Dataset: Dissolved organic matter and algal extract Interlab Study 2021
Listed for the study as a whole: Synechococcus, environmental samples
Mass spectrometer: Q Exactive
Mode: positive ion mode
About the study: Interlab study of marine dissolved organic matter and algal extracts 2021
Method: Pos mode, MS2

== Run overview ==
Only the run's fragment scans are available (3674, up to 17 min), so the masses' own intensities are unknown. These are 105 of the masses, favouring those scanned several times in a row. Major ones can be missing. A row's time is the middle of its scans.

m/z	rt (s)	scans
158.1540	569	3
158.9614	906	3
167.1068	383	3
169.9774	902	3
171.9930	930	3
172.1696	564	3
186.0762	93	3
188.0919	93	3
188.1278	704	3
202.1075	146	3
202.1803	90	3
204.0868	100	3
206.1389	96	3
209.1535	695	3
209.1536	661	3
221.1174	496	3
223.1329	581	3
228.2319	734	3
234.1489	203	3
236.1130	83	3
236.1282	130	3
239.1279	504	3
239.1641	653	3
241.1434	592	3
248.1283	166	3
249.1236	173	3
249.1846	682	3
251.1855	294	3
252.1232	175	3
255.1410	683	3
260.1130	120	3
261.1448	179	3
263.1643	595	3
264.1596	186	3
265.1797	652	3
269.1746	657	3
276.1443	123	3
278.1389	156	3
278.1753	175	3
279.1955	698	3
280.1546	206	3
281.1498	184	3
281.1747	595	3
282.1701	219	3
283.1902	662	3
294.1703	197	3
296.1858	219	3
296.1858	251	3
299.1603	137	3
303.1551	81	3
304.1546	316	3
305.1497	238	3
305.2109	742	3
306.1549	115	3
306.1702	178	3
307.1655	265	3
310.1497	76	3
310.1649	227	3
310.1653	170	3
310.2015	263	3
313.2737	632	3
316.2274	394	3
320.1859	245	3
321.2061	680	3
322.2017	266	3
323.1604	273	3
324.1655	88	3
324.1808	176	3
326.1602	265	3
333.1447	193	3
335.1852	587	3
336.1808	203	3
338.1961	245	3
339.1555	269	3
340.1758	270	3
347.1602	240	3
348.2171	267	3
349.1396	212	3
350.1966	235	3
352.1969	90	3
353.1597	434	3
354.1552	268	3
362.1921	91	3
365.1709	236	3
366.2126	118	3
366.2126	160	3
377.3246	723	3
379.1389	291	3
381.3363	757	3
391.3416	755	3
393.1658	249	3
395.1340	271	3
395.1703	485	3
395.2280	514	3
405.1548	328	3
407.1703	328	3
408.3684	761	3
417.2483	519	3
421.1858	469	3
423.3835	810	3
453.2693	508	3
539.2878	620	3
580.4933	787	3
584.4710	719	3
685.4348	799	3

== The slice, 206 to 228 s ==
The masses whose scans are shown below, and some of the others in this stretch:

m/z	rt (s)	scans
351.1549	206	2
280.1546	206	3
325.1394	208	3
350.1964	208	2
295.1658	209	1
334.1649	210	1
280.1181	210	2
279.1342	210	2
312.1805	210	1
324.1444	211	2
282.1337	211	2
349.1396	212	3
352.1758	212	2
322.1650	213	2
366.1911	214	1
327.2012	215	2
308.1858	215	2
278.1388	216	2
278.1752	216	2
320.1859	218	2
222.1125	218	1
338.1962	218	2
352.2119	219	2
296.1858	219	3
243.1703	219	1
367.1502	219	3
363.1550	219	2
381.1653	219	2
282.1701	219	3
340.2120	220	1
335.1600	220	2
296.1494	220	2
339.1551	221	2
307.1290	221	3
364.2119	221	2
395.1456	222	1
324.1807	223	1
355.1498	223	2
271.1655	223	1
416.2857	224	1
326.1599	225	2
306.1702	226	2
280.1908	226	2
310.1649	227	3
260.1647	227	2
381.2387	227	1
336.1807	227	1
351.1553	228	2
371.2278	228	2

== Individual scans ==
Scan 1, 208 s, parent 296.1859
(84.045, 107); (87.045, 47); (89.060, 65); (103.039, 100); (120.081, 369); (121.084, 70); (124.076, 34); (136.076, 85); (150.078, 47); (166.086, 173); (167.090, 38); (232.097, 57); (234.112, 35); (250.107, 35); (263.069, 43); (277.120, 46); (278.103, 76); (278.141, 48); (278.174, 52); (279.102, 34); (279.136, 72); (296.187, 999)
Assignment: Likely formula C16H25NO4 ([M+H]+, ion C16H26NO4+).
Annotated peaks:
m/z 84.045 C4H6NO+
m/z 87.045 C4H7O2+
m/z 103.039 C4H7O3+
m/z 120.081 C8H10N+
m/z 124.076 C7H10NO+
m/z 136.076 C8H10NO+
m/z 166.086 C9H12NO2+
m/z 296.187 precursor

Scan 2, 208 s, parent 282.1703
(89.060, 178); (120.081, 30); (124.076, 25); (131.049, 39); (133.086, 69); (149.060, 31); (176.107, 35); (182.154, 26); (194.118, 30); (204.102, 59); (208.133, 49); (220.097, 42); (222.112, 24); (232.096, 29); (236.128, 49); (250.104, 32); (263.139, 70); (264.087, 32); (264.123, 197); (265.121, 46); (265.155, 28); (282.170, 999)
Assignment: Likely formula C15H23NO4 ([M+H]+, ion C15H24NO4+).
Annotated peaks:
m/z 120.081 C8H10N+
m/z 124.076 C7H10NO+
m/z 131.049 C9H7O+
m/z 149.060 C9H9O2+
m/z 176.107 C11H14NO+
m/z 182.154 C11H20NO+
m/z 194.118 C11H16NO2+ (loss of C4H8O2)
m/z 204.102 C12H14NO2+
m/z 208.133 C12H18NO2+ (loss of C3H6O2)
m/z 220.097 C12H14NO3+
m/z 222.112 C12H16NO3+ (loss of C3H8O)
m/z 282.170 precursor

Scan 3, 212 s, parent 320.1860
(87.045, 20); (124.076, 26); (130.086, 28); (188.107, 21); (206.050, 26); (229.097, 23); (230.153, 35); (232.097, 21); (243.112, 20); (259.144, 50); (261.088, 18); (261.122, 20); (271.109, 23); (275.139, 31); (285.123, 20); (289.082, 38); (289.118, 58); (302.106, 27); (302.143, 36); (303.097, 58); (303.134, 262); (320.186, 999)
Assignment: Reads as metal adduct ion.

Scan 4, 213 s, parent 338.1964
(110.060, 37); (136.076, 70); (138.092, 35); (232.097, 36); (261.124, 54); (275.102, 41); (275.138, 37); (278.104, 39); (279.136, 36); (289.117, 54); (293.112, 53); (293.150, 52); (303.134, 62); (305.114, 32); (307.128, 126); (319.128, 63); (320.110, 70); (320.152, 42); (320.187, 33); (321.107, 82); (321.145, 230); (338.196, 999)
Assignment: The ion is C18H28NO5+. This scan alone may not settle the call.

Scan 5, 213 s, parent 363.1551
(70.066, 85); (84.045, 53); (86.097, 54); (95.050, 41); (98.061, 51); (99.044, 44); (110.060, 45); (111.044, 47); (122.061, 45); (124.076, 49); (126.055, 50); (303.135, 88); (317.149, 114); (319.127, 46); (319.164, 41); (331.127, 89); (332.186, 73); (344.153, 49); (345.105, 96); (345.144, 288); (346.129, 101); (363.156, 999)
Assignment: Ion formula probably C18H23N2O6+.
Annotated peaks:
m/z 70.066 C4H8N+
m/z 84.045 C4H6NO+
m/z 86.097 C5H12N+
m/z 95.050 C6H7O+
m/z 98.061 C5H8NO+
m/z 99.044 C5H7O2+
m/z 110.060 C6H8NO+
m/z 111.044 C6H7O2+
m/z 122.061 C7H8NO+
m/z 124.076 C7H10NO+
m/z 126.055 C6H8NO2+
m/z 303.135 C16H19N2O4+ (loss of C2H4O2)
m/z 345.144 C18H21N2O5+ (loss of H2O)
m/z 346.129 C18H20NO6+ (loss of NH3)
m/z 363.156 precursor

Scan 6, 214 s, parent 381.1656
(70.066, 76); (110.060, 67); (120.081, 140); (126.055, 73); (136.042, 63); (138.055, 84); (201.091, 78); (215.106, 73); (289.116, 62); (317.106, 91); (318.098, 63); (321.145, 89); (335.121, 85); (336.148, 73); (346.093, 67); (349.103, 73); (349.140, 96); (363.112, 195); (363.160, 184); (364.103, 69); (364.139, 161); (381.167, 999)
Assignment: Probably not a sample metabolite as such: calcium adduct ion, CaC18H31NO3S+.

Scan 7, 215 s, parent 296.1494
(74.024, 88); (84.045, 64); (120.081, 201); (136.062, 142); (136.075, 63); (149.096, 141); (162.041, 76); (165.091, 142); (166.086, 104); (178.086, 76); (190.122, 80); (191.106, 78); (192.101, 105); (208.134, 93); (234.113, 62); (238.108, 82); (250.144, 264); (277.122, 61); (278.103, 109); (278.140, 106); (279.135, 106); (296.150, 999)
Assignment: Likely formula C15H21NO5 ([M+H]+, ion C15H22NO5+). Likely class: Carboxylic acids and derivatives.
Annotated peaks:
m/z 74.024 C2H4NO2+
m/z 84.045 C4H6NO+
m/z 120.081 C8H10N+
m/z 136.075 C8H10NO+
m/z 149.096 C10H13O+
m/z 162.041 C5H8NO5+
m/z 165.091 C10H13O2+
m/z 190.122 C12H16NO+
m/z 191.106 C12H15O2+
m/z 208.134 C12H18NO2+ (loss of C3H4O3)
m/z 234.113 C13H16NO3+ (loss of C2H6O2)
m/z 238.108 C12H16NO4+ (loss of C3H6O)
m/z 250.144 C14H20NO3+ (loss of CH2O2)
m/z 278.140 C15H20NO4+ (loss of H2O)
m/z 296.150 precursor

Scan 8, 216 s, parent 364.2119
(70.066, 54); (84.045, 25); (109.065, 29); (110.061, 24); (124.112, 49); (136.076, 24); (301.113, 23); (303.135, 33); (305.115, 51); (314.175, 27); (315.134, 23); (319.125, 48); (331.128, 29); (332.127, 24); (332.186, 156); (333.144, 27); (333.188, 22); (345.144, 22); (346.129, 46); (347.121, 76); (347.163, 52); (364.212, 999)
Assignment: Likely formula C20H29NO5 ([M+H]+, ion C20H30NO5+). This scan alone may not settle the call.
Annotated peaks:
m/z 70.066 C4H8N+
m/z 84.045 C4H6NO+
m/z 109.065 C7H9O+
m/z 110.061 C6H8NO+
m/z 124.112 C8H14N+
m/z 136.076 C8H10NO+
m/z 314.175 C19H24NO3+
m/z 332.186 C19H26NO4+ (loss of CH4O)
m/z 364.212 precursor

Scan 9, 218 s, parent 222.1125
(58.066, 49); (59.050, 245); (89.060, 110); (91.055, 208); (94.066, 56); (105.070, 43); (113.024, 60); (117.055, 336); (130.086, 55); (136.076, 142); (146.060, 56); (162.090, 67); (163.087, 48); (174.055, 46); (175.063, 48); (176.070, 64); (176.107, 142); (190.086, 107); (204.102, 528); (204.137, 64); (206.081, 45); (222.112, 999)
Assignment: Likely formula C12H15NO3 ([M+H]+, ion C12H16NO3+).
Annotated peaks:
m/z 58.066 C3H8N+
m/z 59.050 C3H7O+
m/z 91.055 C7H7+
m/z 94.066 C6H8N+
m/z 105.070 C8H9+
m/z 113.024 C5H5O3+
m/z 117.055 C5H9O3+
m/z 130.086 C6H12NO2+ (loss of C6H4O)
m/z 136.076 C8H10NO+ (loss of C4H6O2)
m/z 146.060 C9H8NO+ (loss of C3H8O2)
m/z 174.055 C10H8NO2+
m/z 176.107 C11H14NO+ (loss of CH2O2)
m/z 190.086 C11H12NO2+ (loss of CH4O)
m/z 204.102 C12H14NO2+ (loss of H2O)
m/z 206.081 C11H12NO3+ (loss of CH4)
m/z 222.112 precursor

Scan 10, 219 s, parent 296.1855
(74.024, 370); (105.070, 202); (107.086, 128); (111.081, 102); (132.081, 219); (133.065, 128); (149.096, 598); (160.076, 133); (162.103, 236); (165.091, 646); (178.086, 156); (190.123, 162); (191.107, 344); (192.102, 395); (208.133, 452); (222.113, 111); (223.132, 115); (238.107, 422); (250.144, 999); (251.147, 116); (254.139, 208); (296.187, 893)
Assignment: The ion is C16H26NO4+.
Annotated peaks:
m/z 74.024 C2H4NO2+
m/z 105.070 C8H9+
m/z 107.086 C8H11+
m/z 111.081 C7H11O+
m/z 132.081 C9H10N+
m/z 133.065 C9H9O+
m/z 149.096 C10H13O+
m/z 160.076 C10H10NO+
m/z 165.091 C10H13O2+
m/z 178.086 C10H12NO2+
m/z 190.123 C12H16NO+
m/z 191.107 C12H15O2+
m/z 192.102 C11H14NO2+
m/z 208.133 C12H18NO2+ (loss of C4H8O2)
m/z 222.113 C12H16NO3+ (loss of C4H10O)
m/z 238.107 C12H16NO4+ (loss of C4H10)
m/z 250.144 C14H20NO3+ (loss of C2H6O)
m/z 254.139 C13H20NO4+ (loss of C3H6)
m/z 296.187 precursor

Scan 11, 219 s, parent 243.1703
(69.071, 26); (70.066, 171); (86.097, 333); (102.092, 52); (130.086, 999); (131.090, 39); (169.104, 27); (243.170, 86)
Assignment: Level 3: related to the [M+H]+ ion of H-Ile-Pro-OH, CCC(C)C(N)C(=O)N1CCCC1C(=O)O, with +CH2 (+14.0157 Da). Formula C12H22N2O3, [M+H]+. Probably one more CH2 (methylated form or homolog); the site is not known.
Annotated peaks:
m/z 69.071 C5H9+
m/z 70.066 C4H8N+
m/z 86.097 C5H12N+
m/z 130.086 C6H12NO2+
m/z 243.170 precursor

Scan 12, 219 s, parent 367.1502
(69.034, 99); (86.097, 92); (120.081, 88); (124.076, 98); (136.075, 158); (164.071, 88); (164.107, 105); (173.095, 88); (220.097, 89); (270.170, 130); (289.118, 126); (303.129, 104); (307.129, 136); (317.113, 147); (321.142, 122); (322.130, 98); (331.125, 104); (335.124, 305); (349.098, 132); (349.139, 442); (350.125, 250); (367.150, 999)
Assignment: Ion formula probably C17H23N2O7+.
Annotated peaks:
m/z 69.034 C4H5O+
m/z 86.097 C5H12N+
m/z 120.081 C8H10N+
m/z 124.076 C7H10NO+
m/z 136.075 C8H10NO+
m/z 164.071 C9H10NO2+
m/z 164.107 C10H14NO+
m/z 220.097 C12H14NO3+
m/z 307.129 C15H19N2O5+ (loss of C2H4O2)
m/z 322.130 C16H20NO6+ (loss of CH3NO)
m/z 335.124 C16H19N2O6+ (loss of CH4O)
m/z 350.125 C17H20NO7+ (loss of NH3)
m/z 367.150 precursor

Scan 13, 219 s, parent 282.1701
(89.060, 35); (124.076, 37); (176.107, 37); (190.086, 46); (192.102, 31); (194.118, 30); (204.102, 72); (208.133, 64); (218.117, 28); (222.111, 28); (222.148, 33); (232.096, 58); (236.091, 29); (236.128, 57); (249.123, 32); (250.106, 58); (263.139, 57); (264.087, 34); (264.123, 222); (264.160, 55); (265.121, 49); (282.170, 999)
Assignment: Likely formula C15H23NO4 ([M+H]+, ion C15H24NO4+).

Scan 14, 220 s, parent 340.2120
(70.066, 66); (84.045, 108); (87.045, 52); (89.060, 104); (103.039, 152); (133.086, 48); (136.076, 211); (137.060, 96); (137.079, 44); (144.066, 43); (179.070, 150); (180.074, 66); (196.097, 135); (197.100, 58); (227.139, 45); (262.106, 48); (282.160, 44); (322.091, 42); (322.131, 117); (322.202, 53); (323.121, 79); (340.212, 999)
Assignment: The ion is C18H30NO5+.
Annotated peaks:
m/z 70.066 C4H8N+
m/z 84.045 C4H6NO+
m/z 87.045 C4H7O2+
m/z 103.039 C4H7O3+
m/z 136.076 C8H10NO+
m/z 137.060 C8H9O2+
m/z 144.066 C6H10NO3+
m/z 179.070 C10H11O3+
m/z 196.097 C10H14NO3+
m/z 322.202 C18H28NO4+ (loss of H2O)
m/z 340.212 precursor

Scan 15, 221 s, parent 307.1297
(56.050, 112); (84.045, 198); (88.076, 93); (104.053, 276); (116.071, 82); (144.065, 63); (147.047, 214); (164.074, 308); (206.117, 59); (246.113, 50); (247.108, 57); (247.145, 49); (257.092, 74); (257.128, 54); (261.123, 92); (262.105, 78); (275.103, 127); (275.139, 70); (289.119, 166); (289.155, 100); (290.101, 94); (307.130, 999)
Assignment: Ion formula probably C15H19N2O5+. This scan alone may not settle the call.
Annotated peaks:
m/z 56.050 C3H6N+
m/z 84.045 C4H6NO+
m/z 88.076 C4H10NO+
m/z 116.071 C5H10NO2+
m/z 144.065 C6H10NO3+
m/z 206.117 C12H16NO2+
m/z 246.113 C14H16NO3+ (loss of CH3NO2)
m/z 247.108 C13H15N2O3+ (loss of C2H4O2)
m/z 257.092 C14H13N2O3+
m/z 275.103 C14H15N2O4+ (loss of CH4O)
m/z 289.119 C15H17N2O4+ (loss of H2O)
m/z 307.130 precursor

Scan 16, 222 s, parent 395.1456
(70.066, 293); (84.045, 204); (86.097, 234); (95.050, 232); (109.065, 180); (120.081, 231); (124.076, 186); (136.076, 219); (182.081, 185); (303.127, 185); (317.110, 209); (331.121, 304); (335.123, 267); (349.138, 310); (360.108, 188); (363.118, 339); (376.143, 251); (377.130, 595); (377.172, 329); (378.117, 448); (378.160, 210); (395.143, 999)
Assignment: By mass alone: 136.076 C8H10NO+, 124.076 C7H10NO+, 120.081 C8H10N+, 109.065 C7H9O+, 95.050 C6H7O+, 86.097 C5H12N+, 84.045 C4H6NO+, 70.066 C4H8N+.

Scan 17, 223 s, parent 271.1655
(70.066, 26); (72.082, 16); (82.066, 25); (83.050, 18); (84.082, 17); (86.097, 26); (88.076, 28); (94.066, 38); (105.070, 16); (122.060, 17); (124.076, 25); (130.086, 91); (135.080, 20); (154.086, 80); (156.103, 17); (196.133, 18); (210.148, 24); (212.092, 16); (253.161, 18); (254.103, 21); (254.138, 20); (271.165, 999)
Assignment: Ion formula probably C13H23N2O4+.
Annotated peaks:
m/z 70.066 C4H8N+
m/z 72.082 C4H10N+
m/z 82.066 C5H8N+
m/z 83.050 C5H7O+
m/z 84.082 C5H10N+
m/z 86.097 C5H12N+
m/z 88.076 C4H10NO+
m/z 94.066 C6H8N+
m/z 105.070 C8H9+
m/z 122.060 C7H8NO+
m/z 124.076 C7H10NO+
m/z 130.086 C6H12NO2+
m/z 135.080 C9H11O+
m/z 154.086 C8H12NO2+
m/z 156.103 C8H14NO2+
m/z 212.092 C10H14NO4+ (loss of C3H9N)
m/z 271.165 precursor

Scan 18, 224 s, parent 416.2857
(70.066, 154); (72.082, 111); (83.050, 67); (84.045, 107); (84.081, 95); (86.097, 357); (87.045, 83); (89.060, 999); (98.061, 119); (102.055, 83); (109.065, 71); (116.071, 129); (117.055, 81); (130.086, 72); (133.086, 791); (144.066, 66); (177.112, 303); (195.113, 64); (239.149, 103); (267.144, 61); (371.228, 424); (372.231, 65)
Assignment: Ion formula probably C18H42NO9+.
Annotated peaks:
m/z 83.050 C5H7O+
m/z 87.045 C4H7O2+
m/z 89.060 C4H9O2+
m/z 109.065 C7H9O+
m/z 117.055 C5H9O3+
m/z 177.112 C8H17O4+
m/z 239.149 C10H23O6+
m/z 371.228 C16H35O9+ (loss of C2H7N)

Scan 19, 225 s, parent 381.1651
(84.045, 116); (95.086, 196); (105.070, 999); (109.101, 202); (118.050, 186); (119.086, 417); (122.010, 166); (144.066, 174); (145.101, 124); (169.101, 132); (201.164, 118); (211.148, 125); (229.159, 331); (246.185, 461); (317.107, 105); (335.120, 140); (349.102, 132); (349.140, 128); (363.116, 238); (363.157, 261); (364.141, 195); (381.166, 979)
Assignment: Precursor loses NH3 to 364.141, CH4O to 349.140. By mass alone: 169.101 C13H13+, 145.101 C11H13+, 144.066 C6H10NO3+, 119.086 C9H11+, 118.050 C4H8NO3+, 109.101 C8H13+, 105.070 C8H9+, 95.086 C7H11+, 84.045 C4H6NO+.

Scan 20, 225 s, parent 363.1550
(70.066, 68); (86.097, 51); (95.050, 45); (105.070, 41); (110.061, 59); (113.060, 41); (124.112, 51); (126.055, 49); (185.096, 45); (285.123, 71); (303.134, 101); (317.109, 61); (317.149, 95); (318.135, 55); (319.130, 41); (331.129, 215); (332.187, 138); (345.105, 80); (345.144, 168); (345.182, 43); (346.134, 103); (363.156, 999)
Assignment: Ion formula probably C18H23N2O6+. This scan alone may not settle the call.
Annotated peaks:
m/z 70.066 C4H8N+
m/z 86.097 C5H12N+
m/z 95.050 C6H7O+
m/z 105.070 C8H9+
m/z 110.061 C6H8NO+
m/z 113.060 C6H9O2+
m/z 124.112 C8H14N+
m/z 126.055 C6H8NO2+
m/z 185.096 C13H13O+
m/z 318.135 C17H20NO5+ (loss of CH3NO)
m/z 319.130 C16H19N2O5+ (loss of C2H4O)
m/z 331.129 C17H19N2O5+ (loss of CH4O)
m/z 345.144 C18H21N2O5+ (loss of H2O)
m/z 363.156 precursor

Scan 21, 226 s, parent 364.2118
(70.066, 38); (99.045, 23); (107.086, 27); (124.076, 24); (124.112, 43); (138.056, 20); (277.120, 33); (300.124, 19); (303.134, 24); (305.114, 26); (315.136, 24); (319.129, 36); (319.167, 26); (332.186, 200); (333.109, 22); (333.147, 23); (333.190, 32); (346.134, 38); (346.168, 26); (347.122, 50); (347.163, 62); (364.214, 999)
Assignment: Ion formula probably C20H30NO5+. This scan alone may not settle the call.

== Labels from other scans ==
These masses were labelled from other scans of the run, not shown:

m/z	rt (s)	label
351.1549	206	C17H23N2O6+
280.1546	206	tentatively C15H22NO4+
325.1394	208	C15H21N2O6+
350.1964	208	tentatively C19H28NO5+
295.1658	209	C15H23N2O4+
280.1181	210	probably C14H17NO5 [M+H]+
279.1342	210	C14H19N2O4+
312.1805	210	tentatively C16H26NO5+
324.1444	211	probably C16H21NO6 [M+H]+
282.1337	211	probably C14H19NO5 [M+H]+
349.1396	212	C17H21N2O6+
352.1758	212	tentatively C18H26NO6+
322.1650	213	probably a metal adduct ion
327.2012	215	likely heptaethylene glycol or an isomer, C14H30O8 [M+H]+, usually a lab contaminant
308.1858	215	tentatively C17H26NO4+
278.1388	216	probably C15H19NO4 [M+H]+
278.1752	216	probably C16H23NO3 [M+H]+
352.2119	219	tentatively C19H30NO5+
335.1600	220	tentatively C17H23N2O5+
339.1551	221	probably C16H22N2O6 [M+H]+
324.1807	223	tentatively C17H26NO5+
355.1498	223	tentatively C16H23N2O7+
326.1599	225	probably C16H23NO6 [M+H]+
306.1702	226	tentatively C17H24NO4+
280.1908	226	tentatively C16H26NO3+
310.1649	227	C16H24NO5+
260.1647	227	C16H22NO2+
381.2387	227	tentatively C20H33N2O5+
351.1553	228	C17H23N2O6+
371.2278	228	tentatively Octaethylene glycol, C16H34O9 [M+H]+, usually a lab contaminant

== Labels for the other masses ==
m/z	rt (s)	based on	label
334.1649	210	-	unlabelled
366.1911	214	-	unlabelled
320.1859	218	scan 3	probably a metal adduct ion
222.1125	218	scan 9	probably C12H15NO3 [M+H]+
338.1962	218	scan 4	probably C18H28NO5+
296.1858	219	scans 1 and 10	probably C16H25NO4 [M+H]+
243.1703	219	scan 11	probably C12H22N2O3 [M+H]+
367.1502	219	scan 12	tentatively C17H23N2O7+
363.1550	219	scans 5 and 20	tentatively C18H23N2O6+
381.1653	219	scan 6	probably a calcium adduct ion
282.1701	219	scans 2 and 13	probably C15H23NO4 [M+H]+
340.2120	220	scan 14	C18H30NO5+
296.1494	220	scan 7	probably C15H21NO5 [M+H]+
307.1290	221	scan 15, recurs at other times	tentatively C15H19N2O5+ (perhaps background, or a peak's tail)
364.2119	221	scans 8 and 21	probably C20H29NO5 [M+H]+
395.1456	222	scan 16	unlabelled
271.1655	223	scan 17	tentatively C13H23N2O4+
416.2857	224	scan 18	tentatively C18H42NO9+
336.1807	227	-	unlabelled